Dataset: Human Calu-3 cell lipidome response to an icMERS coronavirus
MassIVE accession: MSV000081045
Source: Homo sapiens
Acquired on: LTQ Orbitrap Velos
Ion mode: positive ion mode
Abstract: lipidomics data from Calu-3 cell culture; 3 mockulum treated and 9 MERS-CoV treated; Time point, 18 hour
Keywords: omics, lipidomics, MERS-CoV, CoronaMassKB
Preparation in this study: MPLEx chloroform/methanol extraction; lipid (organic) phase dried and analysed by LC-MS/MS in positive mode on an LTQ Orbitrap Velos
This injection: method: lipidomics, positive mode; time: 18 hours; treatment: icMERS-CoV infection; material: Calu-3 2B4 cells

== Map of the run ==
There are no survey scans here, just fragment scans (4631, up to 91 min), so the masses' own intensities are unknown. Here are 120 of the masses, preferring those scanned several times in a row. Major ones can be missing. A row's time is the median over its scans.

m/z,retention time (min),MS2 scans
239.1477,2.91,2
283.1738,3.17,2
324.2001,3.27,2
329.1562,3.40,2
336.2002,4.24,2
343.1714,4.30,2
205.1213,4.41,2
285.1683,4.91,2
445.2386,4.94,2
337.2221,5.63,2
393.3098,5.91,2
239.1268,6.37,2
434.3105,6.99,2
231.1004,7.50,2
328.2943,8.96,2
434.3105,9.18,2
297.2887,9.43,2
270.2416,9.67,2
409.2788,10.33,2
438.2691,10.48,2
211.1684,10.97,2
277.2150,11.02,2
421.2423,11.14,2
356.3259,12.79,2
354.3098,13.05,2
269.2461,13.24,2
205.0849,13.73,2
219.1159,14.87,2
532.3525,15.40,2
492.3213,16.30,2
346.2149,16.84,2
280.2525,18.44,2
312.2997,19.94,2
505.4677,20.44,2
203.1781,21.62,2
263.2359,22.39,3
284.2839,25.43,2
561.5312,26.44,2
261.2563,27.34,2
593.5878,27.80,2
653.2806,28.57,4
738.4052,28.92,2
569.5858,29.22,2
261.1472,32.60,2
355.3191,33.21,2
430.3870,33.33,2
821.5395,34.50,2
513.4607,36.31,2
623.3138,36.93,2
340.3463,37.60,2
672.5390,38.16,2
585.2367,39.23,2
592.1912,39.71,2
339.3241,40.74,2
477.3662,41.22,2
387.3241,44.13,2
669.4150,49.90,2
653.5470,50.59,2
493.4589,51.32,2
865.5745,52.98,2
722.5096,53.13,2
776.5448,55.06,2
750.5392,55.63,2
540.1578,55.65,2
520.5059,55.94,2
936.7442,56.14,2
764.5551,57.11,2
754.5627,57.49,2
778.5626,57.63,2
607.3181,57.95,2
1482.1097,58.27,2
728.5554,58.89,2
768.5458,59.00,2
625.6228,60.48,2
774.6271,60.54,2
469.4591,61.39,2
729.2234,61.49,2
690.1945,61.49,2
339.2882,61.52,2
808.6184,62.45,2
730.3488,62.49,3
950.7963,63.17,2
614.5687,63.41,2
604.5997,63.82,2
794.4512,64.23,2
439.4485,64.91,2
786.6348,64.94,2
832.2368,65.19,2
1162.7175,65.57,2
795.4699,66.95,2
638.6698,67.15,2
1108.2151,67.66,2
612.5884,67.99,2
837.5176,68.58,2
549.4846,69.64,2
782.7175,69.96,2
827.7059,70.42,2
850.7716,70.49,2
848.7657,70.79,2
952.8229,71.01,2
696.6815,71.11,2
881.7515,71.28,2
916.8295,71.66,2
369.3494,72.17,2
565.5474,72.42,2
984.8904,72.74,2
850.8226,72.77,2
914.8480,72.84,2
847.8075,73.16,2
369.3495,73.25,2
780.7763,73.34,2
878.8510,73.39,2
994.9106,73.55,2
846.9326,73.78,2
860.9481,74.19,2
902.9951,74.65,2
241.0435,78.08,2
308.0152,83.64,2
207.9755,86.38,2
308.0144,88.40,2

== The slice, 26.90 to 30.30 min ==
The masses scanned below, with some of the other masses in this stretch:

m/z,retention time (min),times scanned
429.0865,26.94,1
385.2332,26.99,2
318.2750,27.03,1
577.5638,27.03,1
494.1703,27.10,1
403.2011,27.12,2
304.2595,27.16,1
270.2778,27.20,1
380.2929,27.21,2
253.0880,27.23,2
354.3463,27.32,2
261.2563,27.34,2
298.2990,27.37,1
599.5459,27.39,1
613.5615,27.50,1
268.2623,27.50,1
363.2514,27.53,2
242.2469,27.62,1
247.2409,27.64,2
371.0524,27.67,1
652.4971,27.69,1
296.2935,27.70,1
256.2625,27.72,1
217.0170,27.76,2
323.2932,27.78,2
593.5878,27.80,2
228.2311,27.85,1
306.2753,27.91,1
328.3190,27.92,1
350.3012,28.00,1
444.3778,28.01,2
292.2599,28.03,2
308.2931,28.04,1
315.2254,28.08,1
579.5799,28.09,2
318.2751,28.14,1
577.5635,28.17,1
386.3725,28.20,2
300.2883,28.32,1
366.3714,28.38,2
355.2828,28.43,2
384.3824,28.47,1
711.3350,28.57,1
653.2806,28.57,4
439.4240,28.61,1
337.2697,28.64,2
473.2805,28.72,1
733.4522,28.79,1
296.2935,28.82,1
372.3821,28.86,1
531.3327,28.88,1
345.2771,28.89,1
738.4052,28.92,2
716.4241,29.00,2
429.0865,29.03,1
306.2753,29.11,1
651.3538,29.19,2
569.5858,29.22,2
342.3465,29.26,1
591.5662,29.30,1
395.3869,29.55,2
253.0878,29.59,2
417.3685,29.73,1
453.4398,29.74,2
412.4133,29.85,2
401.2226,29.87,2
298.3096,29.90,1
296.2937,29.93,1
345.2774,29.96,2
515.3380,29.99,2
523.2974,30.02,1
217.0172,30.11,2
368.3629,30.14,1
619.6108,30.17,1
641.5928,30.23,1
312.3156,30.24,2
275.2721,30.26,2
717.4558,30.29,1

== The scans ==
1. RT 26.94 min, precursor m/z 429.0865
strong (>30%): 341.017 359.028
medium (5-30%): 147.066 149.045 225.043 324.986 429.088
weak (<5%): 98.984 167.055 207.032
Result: Reads as siloxane background ion.

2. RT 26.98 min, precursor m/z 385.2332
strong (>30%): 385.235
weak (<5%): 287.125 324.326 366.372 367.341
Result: Ion C22H34NaO4+, likely [M+Na]+ of C22H34O4; structure open.

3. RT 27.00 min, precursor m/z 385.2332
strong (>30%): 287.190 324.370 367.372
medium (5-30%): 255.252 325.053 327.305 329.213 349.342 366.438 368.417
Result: Composition C22H34NaO4+; not identified further. A better scan would help confirm this.

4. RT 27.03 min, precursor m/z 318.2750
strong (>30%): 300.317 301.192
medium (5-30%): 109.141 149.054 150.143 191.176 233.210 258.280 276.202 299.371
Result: Ion formula probably C19H37NNaO+. This ion alone may not settle the call. Some main peaks are unassigned, so the spectrum may be mixed.

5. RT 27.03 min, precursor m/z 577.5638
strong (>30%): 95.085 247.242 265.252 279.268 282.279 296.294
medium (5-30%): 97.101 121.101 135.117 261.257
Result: Small ions: 135.117 C10H15+, 121.101 C9H13+, 97.101 C7H13+, 95.085 C7H11+. Tentative formulas, best first: C37H73N2O2+ 0.41.

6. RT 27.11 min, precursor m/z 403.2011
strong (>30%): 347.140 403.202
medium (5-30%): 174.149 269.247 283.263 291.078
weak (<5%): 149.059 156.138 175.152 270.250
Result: Ion formula probably C23H32O4P+.
Structure candidates for C23H31O4P [M+H]+, most likely first:
  16% Cc1cc2c(c(C(C)(C)C)c1)OP(=O)(O)Oc1c(cc(C)cc1C(C)(C)C)C2
  84% not listed
Annotated peaks:
  291.078 C15H16O4P+
  347.140 C19H24O4P+
  403.202 precursor

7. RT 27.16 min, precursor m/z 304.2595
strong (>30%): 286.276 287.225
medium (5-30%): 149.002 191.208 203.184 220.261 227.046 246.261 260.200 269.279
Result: Composition C18H35NNaO+; not identified further. This ion alone may not settle the call.

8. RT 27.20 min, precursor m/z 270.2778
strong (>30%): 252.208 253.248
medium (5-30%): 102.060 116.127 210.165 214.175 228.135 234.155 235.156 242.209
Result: Ion formula probably C17H36NO+.

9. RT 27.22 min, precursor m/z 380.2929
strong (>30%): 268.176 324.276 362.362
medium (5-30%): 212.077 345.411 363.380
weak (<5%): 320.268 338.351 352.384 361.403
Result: Composition C26H38NO+; not identified further. A better scan would help confirm this. Some main peaks are unassigned, so the spectrum may be mixed.

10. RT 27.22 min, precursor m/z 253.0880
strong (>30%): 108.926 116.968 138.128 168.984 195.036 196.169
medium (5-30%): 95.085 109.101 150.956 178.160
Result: Small ions: 109.101 C8H13+, 95.085 C7H11+.

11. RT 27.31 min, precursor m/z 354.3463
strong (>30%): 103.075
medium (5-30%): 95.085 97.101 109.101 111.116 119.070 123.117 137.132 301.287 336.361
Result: Small ions: 137.132 C10H17+, 123.117 C9H15+, 119.070 C5H11O3+, 111.116 C8H15+, 109.101 C8H13+, 103.075 C5H11O2+, 97.101 C7H13+, 95.085 C7H11+.

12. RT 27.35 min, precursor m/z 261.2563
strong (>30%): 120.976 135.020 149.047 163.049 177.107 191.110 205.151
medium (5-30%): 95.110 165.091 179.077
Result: Composition C19H33+; not identified further. A better scan would help confirm this. Some main peaks are unassigned, so the spectrum may be mixed.

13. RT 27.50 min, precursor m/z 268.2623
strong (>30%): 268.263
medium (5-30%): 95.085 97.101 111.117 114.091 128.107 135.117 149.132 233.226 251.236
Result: A weak lead: FA 17:1 amide, C17H33NO, [M+H]+.
Annotated peaks:
  95.085 C7H11+
  97.101 C7H13+
  111.117 C8H15+
  114.091 C6H12NO+
  128.107 C7H14NO+
  135.117 C10H15+
  233.226 C17H29+
  251.236 C17H31O+
  268.263 precursor

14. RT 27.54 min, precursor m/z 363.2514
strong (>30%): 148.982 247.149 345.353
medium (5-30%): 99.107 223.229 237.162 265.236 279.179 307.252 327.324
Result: Composition C22H35O4+; not identified further. A better scan would help confirm this.

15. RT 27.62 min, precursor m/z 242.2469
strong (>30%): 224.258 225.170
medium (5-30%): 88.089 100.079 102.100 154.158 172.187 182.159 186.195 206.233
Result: Ion formula probably C15H32NO+. A better scan would help confirm this. Some main peaks are unassigned, so the spectrum may be mixed.

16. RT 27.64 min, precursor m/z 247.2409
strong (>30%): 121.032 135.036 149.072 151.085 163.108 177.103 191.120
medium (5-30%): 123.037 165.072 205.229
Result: Composition C18H31+; not identified further. A better scan would help confirm this. Some main peaks are unassigned, so the spectrum may be mixed.

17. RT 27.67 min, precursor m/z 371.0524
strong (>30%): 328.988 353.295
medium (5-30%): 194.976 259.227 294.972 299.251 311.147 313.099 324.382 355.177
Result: Reads as metal adduct ion. A better scan would help confirm this.

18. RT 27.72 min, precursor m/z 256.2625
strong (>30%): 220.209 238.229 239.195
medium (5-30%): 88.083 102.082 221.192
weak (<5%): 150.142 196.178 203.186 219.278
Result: Ion formula probably C16H34NO+. Some main peaks are unassigned, so the spectrum may be mixed.

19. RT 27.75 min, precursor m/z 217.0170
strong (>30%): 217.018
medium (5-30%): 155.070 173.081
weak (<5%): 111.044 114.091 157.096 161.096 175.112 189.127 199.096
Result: Small ions: 111.044 C6H7O2+.

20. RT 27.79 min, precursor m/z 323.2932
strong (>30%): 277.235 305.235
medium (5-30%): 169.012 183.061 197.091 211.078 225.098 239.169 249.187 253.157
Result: Composition C21H39O2+; not identified further. A better scan would help confirm this. Some main peaks are unassigned, so the spectrum may be mixed.

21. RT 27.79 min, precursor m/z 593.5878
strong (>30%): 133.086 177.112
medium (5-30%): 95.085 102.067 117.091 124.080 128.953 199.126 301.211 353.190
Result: Small ions: 133.086 C6H13O3+, 117.091 C6H13O2+, 95.085 C7H11+. Often a marker: 133.086 (polyethylene glycol unit); isomers are possible.

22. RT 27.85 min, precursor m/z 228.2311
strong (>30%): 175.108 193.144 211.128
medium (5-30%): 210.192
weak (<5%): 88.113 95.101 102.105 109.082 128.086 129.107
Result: Composition C14H30NO+; not identified further. A better scan would help confirm this. Some main peaks are unassigned, so the spectrum may be mixed.

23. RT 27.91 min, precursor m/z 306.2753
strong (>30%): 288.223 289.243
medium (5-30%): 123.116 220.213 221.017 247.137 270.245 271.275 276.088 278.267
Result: Ion formula probably C18H37NNaO+. This ion alone may not settle the call. Some main peaks are unassigned, so the spectrum may be mixed.

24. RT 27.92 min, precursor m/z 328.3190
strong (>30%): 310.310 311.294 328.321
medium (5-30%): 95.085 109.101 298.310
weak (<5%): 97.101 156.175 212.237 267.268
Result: [M+H]+ of C20H41NO2; probably NAE 18:0, CCCCCCCCCCCCCCCCCC(=O)NCCO or a near isomer. Likely class: Organonitrogen compounds.
Annotated peaks:
  95.085 C7H11+
  97.101 C7H13+
  109.101 C8H13+
  156.175 C10H22N+
  212.237 C14H30N+
  267.268 C18H35O+
  298.310 C19H40NO+
  310.310 C20H40NO+
  311.294 C20H39O2+
  328.321 precursor

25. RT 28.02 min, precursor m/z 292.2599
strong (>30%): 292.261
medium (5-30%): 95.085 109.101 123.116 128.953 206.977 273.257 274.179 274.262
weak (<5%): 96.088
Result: No confident match or formula.

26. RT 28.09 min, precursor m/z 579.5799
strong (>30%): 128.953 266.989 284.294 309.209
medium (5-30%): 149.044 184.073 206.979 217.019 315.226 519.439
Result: Ion formula probably C37H75N2O2+. A better scan would help confirm this.

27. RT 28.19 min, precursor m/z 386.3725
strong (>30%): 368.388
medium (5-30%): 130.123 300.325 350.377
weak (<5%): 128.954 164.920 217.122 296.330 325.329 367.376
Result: Composition C22H48N3O2+; not identified further. A better scan would help confirm this.

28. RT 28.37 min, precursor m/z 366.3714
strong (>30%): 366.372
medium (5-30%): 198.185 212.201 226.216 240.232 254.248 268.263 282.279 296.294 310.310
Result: Ion C24H48NO+, likely [M+H]+ of C24H47NO; structure open. Likely class: Fatty Acyls.
Annotated peaks:
  198.185 C12H24NO+
  212.201 C13H26NO+
  226.216 C14H28NO+
  240.232 C15H30NO+
  254.248 C16H32NO+
  268.263 C17H34NO+
  282.279 C18H36NO+
  296.294 C19H38NO+
  310.310 C20H40NO+
  366.372 precursor

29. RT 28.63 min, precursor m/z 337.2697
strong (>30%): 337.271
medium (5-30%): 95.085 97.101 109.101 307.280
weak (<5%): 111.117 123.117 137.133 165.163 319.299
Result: Ion formula probably C19H38NaO3+. This ion alone may not settle the call.
Annotated peaks:
  95.085 C7H11+
  97.101 C7H13+
  109.101 C8H13+
  111.117 C8H15+
  123.117 C9H15+
  137.133 C10H17+
  165.163 C12H21+
  337.271 precursor

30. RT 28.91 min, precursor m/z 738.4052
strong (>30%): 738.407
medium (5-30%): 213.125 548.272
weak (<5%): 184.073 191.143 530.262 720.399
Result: Tentative formulas, best first: C42H57N3NaO7+ 0.19.

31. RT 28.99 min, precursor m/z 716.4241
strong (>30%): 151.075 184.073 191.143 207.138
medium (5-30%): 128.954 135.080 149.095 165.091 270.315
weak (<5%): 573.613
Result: Small ions: 165.091 C10H13O2+, 135.080 C9H11O+.

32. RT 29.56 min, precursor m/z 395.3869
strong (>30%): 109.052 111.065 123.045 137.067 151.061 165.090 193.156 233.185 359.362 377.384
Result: Composition C26H51O2+; not identified further. A better scan would help confirm this. Some main peaks are unassigned, so the spectrum may be mixed.

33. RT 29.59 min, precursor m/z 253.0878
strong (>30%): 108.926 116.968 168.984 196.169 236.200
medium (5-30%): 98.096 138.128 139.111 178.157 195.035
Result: Small ions: 139.111 C9H15O+.

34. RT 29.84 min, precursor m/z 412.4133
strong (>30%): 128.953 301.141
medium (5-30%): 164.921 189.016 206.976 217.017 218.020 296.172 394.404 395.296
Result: Ion formula probably C26H54NO2+. Some main peaks are unassigned, so the spectrum may be mixed.

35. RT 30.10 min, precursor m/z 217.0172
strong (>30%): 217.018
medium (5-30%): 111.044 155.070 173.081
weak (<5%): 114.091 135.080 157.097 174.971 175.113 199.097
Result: Small ions: 111.044 C6H7O2+.

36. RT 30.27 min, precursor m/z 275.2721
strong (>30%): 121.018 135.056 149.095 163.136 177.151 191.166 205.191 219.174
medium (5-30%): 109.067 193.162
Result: Composition C20H35+; not identified further. A better scan would help confirm this. Some main peaks are unassigned, so the spectrum may be mixed.

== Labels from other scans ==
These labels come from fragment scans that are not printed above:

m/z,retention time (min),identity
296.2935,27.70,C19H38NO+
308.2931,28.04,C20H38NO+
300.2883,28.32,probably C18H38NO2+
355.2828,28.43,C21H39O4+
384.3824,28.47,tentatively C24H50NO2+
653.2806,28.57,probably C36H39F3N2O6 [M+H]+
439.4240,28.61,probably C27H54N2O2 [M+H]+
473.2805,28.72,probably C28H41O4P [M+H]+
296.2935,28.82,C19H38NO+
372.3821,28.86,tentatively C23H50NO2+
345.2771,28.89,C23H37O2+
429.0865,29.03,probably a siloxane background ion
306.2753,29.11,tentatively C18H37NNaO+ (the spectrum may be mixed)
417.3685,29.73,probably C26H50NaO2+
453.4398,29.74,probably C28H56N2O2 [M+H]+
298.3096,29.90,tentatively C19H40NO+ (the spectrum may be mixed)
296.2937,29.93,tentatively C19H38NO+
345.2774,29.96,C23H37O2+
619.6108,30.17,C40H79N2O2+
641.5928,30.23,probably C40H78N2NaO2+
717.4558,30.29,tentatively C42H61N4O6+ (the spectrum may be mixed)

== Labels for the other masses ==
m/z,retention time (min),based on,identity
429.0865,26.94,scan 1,probably a siloxane background ion
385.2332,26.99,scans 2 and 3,probably C22H34O4 [M+Na]+
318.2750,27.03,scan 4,tentatively C19H37NNaO+ (the spectrum may be mixed)
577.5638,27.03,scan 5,unlabelled
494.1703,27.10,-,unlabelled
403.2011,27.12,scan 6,tentatively C23H32O4P+
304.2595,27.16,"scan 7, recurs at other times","probably C18H35NNaO+ (perhaps background, or a peak's tail)"
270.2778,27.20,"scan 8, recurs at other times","tentatively C17H36NO+ (perhaps background, or a peak's tail)"
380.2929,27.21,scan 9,probably C26H38NO+ (the spectrum may be mixed)
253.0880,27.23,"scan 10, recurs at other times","unlabelled (perhaps background, or a peak's tail)"
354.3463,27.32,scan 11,unlabelled
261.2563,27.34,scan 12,probably C19H33+ (the spectrum may be mixed)
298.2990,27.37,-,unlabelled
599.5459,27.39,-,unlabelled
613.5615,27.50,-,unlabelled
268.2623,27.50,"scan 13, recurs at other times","tentatively FA 17:1 amide, C17H33NO [M+H]+, usually a lab contaminant (perhaps background, or a peak's tail)"
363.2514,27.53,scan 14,probably C22H35O4+
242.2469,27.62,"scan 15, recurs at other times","tentatively C15H32NO+ (the spectrum may be mixed) (perhaps background, or a peak's tail)"
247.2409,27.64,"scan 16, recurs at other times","probably C18H31+ (the spectrum may be mixed) (perhaps background, or a peak's tail)"
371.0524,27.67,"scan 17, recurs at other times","probably a metal adduct ion (perhaps background, or a peak's tail)"
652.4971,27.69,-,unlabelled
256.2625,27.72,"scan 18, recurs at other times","tentatively C16H34NO+ (the spectrum may be mixed) (perhaps background, or a peak's tail)"
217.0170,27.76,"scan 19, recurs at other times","unlabelled (perhaps background, or a peak's tail)"
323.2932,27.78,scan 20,probably C21H39O2+ (the spectrum may be mixed)
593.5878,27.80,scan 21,unlabelled
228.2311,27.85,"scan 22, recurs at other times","probably C14H30NO+ (the spectrum may be mixed) (perhaps background, or a peak's tail)"
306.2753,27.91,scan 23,tentatively C18H37NNaO+ (the spectrum may be mixed)
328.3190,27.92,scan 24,"likely NAE 18:0 or an isomer, C20H41NO2 [M+H]+"
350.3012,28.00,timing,probably [M+Na]+ of the molecule that gives 328.3190 (likely NAE 18:0 or an isomer)
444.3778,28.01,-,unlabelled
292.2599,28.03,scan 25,unlabelled
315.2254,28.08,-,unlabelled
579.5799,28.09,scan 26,tentatively C37H75N2O2+
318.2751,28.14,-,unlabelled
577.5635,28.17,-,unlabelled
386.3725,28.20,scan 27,probably C22H48N3O2+
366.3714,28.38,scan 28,probably C24H47NO [M+H]+
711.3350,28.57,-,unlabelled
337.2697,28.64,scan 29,tentatively C19H38NaO3+
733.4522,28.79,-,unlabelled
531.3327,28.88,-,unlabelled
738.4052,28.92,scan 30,unlabelled
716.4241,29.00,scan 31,unlabelled
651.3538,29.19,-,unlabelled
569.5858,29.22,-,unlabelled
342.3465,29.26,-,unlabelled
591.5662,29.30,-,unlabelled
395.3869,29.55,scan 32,probably C26H51O2+ (the spectrum may be mixed)
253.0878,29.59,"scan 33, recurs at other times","unlabelled (perhaps background, or a peak's tail)"
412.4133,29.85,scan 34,tentatively C26H54NO2+ (the spectrum may be mixed)
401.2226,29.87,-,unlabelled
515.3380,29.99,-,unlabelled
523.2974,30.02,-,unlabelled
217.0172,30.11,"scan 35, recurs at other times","unlabelled (perhaps background, or a peak's tail)"
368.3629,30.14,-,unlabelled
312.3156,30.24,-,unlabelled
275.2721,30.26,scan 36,probably C20H35+ (the spectrum may be mixed)

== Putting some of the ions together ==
- At 27.92 min, 2 masses probably come from one molecule, likely NAE 18:0 or an isomer (C20H41NO2): 328.3190 [M+H]+ and 350.3012 [M+Na]+.